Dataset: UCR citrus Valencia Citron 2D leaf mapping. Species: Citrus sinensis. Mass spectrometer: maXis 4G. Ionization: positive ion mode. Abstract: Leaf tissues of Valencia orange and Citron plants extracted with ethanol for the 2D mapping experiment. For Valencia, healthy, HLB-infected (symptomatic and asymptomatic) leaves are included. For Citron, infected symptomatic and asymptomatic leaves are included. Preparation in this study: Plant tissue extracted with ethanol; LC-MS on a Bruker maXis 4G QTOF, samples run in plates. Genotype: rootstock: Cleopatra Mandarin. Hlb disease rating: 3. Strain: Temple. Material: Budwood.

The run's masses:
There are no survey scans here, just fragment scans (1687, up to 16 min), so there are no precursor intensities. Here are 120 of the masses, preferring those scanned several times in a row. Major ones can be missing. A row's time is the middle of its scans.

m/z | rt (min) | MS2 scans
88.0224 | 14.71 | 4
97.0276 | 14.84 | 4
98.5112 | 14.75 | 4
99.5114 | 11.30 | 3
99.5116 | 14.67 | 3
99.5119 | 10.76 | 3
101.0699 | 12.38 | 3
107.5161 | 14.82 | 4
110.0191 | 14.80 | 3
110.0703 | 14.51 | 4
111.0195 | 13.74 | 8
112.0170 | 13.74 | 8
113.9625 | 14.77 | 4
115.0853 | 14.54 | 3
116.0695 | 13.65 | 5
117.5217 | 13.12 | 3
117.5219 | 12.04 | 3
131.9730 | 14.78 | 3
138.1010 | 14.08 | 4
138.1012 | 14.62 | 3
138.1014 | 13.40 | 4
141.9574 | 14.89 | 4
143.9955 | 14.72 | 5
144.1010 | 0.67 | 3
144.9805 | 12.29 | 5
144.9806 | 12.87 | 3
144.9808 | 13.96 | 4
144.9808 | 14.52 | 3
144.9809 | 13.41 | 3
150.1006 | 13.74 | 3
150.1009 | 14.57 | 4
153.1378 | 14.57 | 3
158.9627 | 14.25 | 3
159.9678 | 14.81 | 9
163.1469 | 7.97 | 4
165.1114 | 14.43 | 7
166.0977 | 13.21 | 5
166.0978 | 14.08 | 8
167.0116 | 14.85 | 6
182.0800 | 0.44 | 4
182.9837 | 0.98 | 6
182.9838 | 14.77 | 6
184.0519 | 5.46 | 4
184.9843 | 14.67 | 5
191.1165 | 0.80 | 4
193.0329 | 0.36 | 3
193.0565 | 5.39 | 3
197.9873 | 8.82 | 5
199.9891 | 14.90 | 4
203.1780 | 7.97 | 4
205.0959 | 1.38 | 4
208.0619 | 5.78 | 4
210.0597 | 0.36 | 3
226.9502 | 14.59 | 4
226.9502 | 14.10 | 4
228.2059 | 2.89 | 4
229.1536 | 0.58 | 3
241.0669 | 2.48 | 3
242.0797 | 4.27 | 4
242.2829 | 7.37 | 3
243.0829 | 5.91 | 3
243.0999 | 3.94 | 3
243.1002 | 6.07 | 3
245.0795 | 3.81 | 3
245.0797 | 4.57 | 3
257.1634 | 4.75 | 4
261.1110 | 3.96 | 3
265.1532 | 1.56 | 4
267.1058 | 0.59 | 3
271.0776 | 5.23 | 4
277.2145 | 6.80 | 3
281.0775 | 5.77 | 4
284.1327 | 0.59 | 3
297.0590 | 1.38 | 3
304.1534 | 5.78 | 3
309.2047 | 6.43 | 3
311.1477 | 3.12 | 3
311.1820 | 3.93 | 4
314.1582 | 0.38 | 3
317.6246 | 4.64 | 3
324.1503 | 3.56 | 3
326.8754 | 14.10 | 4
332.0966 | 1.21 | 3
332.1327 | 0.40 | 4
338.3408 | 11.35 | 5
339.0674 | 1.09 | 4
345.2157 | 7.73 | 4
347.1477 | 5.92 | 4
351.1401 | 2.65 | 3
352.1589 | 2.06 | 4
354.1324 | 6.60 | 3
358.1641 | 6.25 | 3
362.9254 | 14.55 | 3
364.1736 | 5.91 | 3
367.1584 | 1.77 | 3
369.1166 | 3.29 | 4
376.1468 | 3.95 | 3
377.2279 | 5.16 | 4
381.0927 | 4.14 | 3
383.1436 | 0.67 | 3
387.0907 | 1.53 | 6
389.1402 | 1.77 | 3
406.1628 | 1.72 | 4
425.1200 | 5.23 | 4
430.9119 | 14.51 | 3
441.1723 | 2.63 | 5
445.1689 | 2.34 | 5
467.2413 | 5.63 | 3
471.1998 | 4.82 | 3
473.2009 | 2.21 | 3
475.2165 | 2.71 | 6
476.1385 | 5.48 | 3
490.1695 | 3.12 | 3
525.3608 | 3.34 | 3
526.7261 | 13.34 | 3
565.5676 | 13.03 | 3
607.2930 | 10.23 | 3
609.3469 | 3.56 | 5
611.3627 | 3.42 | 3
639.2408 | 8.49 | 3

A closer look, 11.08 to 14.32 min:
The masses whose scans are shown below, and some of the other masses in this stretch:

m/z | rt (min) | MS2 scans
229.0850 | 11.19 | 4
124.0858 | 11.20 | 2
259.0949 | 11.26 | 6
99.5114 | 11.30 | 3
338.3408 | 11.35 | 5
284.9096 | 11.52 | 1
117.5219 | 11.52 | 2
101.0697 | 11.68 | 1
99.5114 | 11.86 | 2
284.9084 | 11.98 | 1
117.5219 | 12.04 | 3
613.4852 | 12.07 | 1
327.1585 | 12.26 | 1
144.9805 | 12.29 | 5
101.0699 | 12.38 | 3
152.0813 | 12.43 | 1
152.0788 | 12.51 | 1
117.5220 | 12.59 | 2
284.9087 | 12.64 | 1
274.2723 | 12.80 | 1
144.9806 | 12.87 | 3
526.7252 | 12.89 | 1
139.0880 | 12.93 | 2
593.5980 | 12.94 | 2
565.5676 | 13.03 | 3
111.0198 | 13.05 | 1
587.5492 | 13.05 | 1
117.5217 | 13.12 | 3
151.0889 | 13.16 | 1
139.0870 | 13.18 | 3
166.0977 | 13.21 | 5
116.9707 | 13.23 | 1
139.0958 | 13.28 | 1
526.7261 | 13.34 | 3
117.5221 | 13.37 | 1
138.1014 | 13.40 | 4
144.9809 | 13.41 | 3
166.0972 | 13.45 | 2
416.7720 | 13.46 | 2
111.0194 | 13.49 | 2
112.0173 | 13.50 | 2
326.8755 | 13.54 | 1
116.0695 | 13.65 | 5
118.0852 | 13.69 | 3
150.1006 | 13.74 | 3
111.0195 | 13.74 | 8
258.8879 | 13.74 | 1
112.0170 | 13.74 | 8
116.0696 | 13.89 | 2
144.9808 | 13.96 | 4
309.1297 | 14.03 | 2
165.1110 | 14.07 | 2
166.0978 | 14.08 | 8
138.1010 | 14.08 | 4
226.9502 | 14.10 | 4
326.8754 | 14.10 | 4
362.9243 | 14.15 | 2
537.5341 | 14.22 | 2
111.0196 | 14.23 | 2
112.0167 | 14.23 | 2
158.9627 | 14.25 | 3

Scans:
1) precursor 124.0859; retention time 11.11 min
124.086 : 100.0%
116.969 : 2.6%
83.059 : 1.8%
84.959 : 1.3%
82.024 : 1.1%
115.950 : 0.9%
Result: Ion formula C6H10N3+; adduct and structure open. A better scan would help confirm this.

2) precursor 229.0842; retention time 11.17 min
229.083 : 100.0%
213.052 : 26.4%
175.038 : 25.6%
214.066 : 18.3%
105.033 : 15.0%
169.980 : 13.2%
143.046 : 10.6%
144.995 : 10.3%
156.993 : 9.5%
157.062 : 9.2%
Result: Ion formula C14H13O3+; adduct and structure open. A better scan would help confirm this.

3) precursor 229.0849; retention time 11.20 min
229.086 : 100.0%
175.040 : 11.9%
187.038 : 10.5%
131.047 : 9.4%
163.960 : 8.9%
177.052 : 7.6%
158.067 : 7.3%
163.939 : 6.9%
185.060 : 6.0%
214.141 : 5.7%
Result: Ion formula C14H13O3+; adduct and structure open. A better scan would help confirm this.

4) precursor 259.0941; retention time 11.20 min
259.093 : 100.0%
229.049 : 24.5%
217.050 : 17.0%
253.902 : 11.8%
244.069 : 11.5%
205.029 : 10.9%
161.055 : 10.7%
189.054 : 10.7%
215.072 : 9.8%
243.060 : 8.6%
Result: Unknown.

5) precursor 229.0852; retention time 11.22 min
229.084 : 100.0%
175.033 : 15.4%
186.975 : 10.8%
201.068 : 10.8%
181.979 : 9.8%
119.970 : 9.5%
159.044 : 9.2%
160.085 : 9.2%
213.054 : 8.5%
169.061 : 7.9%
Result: Ion formula C14H13O3+; adduct and structure open. A better scan would help confirm this.

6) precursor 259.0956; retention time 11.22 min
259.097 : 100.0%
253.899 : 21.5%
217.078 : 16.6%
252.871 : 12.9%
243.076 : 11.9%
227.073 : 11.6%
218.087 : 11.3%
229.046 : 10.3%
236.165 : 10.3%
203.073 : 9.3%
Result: Ion formula C15H15O4+; adduct and structure open. A better scan would help confirm this.

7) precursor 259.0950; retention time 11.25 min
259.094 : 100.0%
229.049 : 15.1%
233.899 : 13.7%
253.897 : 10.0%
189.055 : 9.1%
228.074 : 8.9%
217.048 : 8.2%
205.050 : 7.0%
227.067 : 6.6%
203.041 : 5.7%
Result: Ion formula C15H15O4+; adduct and structure open. A better scan would help confirm this.

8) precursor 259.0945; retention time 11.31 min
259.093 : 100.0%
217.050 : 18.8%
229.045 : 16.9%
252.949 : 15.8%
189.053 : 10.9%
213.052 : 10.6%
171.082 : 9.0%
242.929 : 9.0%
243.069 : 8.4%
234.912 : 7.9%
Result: Neutral losses: C2H6O to 213.052.

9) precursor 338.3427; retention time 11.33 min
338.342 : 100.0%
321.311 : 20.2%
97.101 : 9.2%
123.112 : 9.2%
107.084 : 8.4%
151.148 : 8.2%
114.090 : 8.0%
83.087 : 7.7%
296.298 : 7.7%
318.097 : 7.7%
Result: Ion formula C22H44NO+; adduct and structure open. A better scan would help confirm this.

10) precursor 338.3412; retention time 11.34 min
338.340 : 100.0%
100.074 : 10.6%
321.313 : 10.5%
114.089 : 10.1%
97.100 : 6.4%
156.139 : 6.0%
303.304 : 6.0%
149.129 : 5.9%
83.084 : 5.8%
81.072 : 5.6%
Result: Ion formula probably C22H44NO+.

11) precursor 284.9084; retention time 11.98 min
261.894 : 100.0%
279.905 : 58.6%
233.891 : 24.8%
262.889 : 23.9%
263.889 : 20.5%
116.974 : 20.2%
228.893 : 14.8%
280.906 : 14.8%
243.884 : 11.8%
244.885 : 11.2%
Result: Likely inorganic or metal-containing ion. A better scan would help confirm this. Confidence 0.61.

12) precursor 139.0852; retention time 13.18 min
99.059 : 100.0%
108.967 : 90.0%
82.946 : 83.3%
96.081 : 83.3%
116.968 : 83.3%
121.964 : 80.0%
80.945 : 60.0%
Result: Ion formula probably C7H11N2O+. A better scan would help confirm this.

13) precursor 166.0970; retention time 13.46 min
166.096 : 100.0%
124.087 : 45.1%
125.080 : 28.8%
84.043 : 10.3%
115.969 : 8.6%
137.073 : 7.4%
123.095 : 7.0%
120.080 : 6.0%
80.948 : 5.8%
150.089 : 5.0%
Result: C8H12N3O+; most likely C8H11N3O as [M+H]+. No structure assigned.

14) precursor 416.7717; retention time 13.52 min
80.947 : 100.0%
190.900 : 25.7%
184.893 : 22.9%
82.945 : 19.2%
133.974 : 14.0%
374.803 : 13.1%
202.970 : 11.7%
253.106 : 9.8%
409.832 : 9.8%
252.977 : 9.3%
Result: Likely inorganic or metal-containing ion. A better scan would help confirm this. Confidence 0.72.

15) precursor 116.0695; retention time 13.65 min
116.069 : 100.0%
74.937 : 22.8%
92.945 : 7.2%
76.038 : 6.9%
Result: Ion formula probably C5H10NO2+. A better scan would help confirm this.

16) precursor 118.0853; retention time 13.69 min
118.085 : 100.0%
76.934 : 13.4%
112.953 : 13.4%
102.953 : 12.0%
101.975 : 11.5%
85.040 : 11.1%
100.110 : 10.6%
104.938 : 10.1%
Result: Ion formula probably C5H12NO2+. A better scan would help confirm this.

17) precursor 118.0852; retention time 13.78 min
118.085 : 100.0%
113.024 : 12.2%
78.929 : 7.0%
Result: Ion formula probably C5H12NO2+. A better scan would help confirm this.

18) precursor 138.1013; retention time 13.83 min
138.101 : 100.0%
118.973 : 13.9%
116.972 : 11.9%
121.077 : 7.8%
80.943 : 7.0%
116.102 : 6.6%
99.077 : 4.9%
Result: Ion formula probably C7H12N3+. A better scan would help confirm this.

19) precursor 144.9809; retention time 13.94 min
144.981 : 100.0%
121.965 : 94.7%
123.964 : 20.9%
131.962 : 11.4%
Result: Likely inorganic or metal-containing ion. Confidence 0.80.

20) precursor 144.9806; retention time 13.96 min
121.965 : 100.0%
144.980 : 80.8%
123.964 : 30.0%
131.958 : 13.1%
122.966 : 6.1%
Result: Likely inorganic or metal-containing ion. A better scan would help confirm this. Confidence 0.77.

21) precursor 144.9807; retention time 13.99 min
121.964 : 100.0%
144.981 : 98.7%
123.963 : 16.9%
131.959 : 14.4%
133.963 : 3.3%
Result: Likely inorganic or metal-containing ion. Confidence 0.80.

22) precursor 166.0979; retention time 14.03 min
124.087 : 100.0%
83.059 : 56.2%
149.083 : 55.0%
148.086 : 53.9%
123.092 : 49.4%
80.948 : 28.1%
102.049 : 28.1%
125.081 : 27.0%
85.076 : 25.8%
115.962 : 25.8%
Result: Neutral losses: C2H2O to 124.087, HNCO to 123.092. By mass alone: 123.092 C7H11N2+, 85.076 C4H9N2+.

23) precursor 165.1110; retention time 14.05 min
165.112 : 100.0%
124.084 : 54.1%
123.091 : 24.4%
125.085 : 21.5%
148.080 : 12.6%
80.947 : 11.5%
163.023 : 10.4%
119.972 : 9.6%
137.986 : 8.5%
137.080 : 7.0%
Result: Ion formula probably C6H14N4Na+. The call may need more than this one scan.

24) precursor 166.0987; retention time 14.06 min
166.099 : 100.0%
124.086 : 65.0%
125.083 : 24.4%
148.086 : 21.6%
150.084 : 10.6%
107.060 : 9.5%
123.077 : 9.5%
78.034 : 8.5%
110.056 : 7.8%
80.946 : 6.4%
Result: C8H12N3O+; most likely C8H11N3O as [M+H]+. No structure assigned. A better scan would help confirm this. Confidence 0.72.
Assigned peaks:
- 78.034: C5H4N+ (loss of C3H8N2O)
- 107.060: C6H7N2+ (loss of C2H5NO)
- 124.086: C6H10N3+ (loss of C2H2O)
- 148.086: C8H10N3+ (loss of H2O)
- 166.099: C8H12N3O+ (precursor)
Ranked candidates for C8H11N3O [M+H]+:
- 0.06 N-(2,5-dimethylpyrimidin-4-yl)acetamide, CC(=O)Nc1nc(C)ncc1C (in silico)
- 0.03 CC(=O)Nc1cnc(C)nc1C (in silico)
- 0.03 CC(=O)Nc1nc(C)cnc1C (in silico)
- 0.88 not listed

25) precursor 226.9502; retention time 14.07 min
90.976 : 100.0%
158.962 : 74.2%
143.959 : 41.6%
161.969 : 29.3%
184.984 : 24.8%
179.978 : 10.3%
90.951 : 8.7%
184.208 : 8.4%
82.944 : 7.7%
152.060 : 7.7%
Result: Likely salt cluster ion. A better scan would help confirm this. Confidence 0.78.

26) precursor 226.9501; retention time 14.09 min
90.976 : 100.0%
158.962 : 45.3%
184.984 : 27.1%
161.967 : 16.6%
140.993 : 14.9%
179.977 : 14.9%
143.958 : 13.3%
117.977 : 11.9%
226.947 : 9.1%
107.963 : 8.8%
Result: Likely salt cluster ion. Confidence 0.80.

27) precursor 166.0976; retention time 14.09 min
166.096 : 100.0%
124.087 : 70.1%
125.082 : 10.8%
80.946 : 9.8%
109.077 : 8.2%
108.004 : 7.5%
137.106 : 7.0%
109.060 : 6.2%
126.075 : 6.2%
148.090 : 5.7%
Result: C8H12N3O+; most likely C8H11N3O as [M+H]+. No structure assigned. A better scan would help confirm this. Confidence 0.81.
Assigned peaks:
- 109.077: C6H9N2+ (loss of C2H3NO)
- 124.087: C6H10N3+ (loss of C2H2O)
- 166.096: C8H12N3O+ (precursor)
Ranked candidates for C8H11N3O [M+H]+:
- 0.07 N-(2,5-dimethylpyrimidin-4-yl)acetamide, CC(=O)Nc1nc(C)ncc1C (in silico)
- 0.03 CC(=O)Nc1cnc(C)nc1C (in silico)
- 0.03 CC(=O)Nc1nc(C)cnc1C (in silico)
- 0.87 not listed

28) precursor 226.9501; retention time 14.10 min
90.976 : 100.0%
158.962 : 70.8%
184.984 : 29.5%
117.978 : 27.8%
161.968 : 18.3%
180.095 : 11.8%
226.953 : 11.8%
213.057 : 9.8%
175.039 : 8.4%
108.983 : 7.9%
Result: Likely salt cluster ion. Confidence 0.80.

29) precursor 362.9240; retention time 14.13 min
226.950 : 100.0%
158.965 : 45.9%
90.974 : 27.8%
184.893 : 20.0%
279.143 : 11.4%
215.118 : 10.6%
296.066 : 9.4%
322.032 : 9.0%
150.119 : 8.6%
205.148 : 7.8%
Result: Likely salt cluster ion. Confidence 0.80.

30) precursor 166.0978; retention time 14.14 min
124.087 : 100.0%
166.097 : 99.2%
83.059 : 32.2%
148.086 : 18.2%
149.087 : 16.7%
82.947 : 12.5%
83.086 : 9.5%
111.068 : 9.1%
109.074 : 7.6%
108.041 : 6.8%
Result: C8H12N3O+; most likely C8H11N3O as [M+H]+. No structure assigned. A better scan would help confirm this. Confidence 0.80.
Assigned peaks:
- 83.059: C4H7N2+ (loss of C4H5NO)
- 83.086: C6H11+ (loss of C2HN3O)
- 124.087: C6H10N3+ (loss of C2H2O)
- 148.086: C8H10N3+ (loss of H2O)
- 166.097: C8H12N3O+ (precursor)
Ranked candidates for C8H11N3O [M+H]+:
- 0.07 N-(2,5-dimethylpyrimidin-4-yl)acetamide, CC(=O)Nc1nc(C)ncc1C (in silico)
- 0.03 CC(=O)Nc1cnc(C)nc1C (in silico)
- 0.03 CC(=O)Nc1nc(C)cnc1C (in silico)
- 0.87 not listed

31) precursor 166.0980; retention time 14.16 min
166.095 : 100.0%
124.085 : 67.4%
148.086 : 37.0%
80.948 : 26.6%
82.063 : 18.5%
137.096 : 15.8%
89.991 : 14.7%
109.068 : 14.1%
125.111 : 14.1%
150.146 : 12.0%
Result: Ion formula C8H12N3O+; adduct and structure open. A better scan would help confirm this.

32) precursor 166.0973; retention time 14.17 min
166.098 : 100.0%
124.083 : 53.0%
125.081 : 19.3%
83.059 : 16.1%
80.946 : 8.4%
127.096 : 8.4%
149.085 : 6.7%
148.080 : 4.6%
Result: Ion formula C8H12N3O+; adduct and structure open. A better scan would help confirm this.

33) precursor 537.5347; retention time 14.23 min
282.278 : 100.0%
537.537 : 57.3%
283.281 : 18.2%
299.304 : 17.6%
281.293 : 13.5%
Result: [M+H]+ of C34H68N2O2; a weak lead is N-[2-(hexadecanoylamino)ethyl]hexadecanamide, CCCCCCCCCCCCCCCC(=O)NCCNC(=O)CCCCCCCCCCCCCCC or something close to it. Confidence 0.68. Class: Fatty Acyls.
Assigned peaks:
- 281.293: C18H37N2+
- 282.278: C18H36NO+
- 299.304: C18H39N2O+
- 537.537: C34H69N2O2+ (precursor)

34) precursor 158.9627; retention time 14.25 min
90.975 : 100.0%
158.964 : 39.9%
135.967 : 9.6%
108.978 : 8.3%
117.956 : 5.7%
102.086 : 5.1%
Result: Likely salt cluster ion. Confidence 0.80.

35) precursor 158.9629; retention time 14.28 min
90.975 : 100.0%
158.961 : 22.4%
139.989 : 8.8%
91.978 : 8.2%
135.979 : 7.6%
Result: Likely salt cluster ion. A better scan would help confirm this. Confidence 0.92.

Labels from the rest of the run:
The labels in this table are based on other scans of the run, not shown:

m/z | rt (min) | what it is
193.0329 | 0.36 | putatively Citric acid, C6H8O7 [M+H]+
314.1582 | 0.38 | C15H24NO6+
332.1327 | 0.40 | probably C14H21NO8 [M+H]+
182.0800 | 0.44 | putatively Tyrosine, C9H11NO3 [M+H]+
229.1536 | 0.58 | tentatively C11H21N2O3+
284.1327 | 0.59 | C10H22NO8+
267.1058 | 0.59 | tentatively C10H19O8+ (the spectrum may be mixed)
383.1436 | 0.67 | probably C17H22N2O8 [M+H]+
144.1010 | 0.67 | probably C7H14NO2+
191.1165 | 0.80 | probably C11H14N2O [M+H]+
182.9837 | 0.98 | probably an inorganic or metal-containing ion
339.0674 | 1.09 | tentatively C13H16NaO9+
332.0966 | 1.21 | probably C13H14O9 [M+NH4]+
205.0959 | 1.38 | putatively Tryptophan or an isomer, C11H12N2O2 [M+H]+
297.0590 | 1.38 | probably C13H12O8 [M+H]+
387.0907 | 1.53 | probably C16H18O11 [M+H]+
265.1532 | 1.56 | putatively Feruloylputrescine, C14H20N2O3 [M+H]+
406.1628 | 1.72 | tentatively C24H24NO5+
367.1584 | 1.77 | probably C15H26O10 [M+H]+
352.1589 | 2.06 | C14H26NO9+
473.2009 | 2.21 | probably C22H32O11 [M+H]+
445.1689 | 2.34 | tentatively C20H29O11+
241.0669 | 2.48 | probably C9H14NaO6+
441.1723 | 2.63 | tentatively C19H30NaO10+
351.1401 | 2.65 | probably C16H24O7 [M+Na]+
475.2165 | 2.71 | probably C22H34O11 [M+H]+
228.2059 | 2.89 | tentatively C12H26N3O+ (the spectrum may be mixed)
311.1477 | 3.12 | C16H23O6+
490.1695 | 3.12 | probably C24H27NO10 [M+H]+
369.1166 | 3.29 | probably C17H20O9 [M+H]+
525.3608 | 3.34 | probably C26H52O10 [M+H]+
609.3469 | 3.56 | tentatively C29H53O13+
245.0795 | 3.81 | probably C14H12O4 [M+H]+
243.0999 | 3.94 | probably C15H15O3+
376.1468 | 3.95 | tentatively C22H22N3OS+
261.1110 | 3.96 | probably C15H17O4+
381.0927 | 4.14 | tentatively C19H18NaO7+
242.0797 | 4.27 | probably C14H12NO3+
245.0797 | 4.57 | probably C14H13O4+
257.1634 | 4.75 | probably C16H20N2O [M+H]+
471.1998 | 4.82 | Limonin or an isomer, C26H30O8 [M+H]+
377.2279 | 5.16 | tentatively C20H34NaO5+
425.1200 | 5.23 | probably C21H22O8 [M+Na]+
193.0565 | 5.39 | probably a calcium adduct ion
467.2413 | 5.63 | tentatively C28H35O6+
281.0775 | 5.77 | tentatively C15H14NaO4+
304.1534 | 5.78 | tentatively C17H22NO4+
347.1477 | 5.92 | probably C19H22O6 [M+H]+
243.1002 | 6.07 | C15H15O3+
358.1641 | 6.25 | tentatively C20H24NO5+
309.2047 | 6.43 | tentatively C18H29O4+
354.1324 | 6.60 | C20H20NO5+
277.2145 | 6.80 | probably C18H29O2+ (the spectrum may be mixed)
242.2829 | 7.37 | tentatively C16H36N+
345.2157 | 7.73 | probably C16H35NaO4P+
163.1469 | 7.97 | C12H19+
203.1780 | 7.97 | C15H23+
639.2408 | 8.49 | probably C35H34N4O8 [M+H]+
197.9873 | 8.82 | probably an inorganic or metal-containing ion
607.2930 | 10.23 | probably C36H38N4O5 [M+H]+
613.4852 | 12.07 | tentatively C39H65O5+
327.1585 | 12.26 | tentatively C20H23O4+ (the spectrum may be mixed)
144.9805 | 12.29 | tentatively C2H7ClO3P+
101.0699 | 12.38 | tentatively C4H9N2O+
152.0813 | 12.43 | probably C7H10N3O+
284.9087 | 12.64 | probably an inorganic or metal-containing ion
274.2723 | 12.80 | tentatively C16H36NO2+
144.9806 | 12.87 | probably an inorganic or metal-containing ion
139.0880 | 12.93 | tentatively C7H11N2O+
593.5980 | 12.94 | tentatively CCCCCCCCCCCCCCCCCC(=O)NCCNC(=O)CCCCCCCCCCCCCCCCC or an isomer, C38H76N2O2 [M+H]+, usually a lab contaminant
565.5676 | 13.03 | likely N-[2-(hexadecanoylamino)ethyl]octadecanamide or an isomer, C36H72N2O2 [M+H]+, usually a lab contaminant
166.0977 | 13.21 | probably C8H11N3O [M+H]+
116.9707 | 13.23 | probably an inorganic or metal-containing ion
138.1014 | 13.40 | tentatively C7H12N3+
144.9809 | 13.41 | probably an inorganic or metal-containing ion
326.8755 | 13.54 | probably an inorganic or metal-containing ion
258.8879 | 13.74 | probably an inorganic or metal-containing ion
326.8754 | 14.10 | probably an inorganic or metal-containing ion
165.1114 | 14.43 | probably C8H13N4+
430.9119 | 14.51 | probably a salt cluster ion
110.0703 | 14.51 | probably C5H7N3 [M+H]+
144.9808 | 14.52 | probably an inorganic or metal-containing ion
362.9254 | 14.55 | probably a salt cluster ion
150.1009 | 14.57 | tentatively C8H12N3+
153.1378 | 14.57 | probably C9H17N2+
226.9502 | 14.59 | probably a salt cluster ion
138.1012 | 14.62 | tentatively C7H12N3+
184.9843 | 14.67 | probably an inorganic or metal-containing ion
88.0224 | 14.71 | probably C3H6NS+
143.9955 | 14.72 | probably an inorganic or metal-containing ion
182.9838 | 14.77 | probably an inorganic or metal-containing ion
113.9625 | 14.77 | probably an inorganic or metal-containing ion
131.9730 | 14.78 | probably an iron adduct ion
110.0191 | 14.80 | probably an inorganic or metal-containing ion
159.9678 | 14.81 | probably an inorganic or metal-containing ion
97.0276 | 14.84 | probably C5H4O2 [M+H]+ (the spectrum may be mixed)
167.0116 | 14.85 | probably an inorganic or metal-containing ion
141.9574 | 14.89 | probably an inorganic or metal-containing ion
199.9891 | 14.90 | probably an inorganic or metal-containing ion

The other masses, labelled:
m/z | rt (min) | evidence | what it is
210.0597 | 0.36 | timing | probably [M+NH4]+ of the molecule that gives 193.0329 (putatively Citric acid)
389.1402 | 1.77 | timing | probably [M+Na]+ of the molecule that gives 367.1584 (C15H26O10)
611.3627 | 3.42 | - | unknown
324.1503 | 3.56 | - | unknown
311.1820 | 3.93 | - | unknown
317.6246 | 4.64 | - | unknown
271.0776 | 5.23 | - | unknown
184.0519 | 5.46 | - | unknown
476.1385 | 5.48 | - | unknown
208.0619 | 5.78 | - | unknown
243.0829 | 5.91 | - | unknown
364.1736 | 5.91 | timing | probably [M+NH4]+ of the molecule that gives 347.1477 (C19H22O6)
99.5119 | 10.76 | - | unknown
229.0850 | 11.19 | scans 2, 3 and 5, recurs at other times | probably C14H13O3+ (perhaps background, or a peak's tail)
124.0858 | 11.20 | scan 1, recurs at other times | probably C6H10N3+ (perhaps background, or a peak's tail)
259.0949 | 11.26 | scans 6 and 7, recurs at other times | probably C15H15O4+ (perhaps background, or a peak's tail)
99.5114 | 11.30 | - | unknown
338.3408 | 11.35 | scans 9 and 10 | probably C22H44NO+
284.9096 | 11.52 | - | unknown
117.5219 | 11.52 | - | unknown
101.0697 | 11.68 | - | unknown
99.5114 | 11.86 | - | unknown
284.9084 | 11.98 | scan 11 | probably an inorganic or metal-containing ion
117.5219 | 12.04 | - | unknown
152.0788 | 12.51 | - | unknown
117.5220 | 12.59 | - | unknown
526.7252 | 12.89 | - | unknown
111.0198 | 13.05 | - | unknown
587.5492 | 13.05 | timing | probably [M+Na]+ of the molecule that gives 565.5676 (likely N-[2-(hexadecanoylamino)ethyl]octadecanamide or an isomer), usually a lab contaminant
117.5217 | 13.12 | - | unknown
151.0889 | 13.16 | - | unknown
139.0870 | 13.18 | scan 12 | tentatively C7H11N2O+
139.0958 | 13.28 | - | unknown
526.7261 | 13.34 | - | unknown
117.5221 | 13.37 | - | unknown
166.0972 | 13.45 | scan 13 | probably C8H11N3O [M+H]+
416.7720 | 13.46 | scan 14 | probably an inorganic or metal-containing ion
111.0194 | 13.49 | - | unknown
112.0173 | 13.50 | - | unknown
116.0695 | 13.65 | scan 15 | tentatively C5H10NO2+
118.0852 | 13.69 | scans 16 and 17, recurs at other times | tentatively C5H12NO2+ (perhaps background, or a peak's tail)
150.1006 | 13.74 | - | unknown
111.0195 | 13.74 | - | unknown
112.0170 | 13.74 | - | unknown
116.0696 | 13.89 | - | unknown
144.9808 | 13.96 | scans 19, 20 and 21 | probably an inorganic or metal-containing ion
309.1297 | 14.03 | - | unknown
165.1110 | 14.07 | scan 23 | tentatively C6H14N4Na+
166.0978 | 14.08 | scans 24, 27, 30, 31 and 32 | probably C8H11N3O [M+H]+
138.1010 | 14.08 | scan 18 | tentatively C7H12N3+
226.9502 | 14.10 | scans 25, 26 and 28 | probably a salt cluster ion
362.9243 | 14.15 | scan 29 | probably a salt cluster ion
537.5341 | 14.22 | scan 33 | tentatively N-[2-(hexadecanoylamino)ethyl]hexadecanamide or an isomer, C34H68N2O2 [M+H]+, usually a lab contaminant
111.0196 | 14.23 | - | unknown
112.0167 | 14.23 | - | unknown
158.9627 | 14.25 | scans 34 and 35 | probably a salt cluster ion
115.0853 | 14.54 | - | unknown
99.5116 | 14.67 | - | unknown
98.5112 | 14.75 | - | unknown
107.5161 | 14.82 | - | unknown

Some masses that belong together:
- At 0.36 min, 2 masses probably come from one molecule, putatively Citric acid (C6H8O7): 193.0329 [M+H]+ and 210.0597 [M+NH4]+.
- At 1.77 min, 2 masses probably come from one molecule, C15H26O10: 367.1584 [M+H]+ and 389.1402 [M+Na]+.
- At 5.92 min, 2 masses probably come from one molecule, C19H22O6: 347.1477 [M+H]+ and 364.1736 [M+NH4]+.
- At 13.03 min, 2 masses probably come from one molecule, likely N-[2-(hexadecanoylamino)ethyl]octadecanamide or an isomer (C36H72N2O2), usually a lab contaminant: 565.5676 [M+H]+ and 587.5492 [M+Na]+.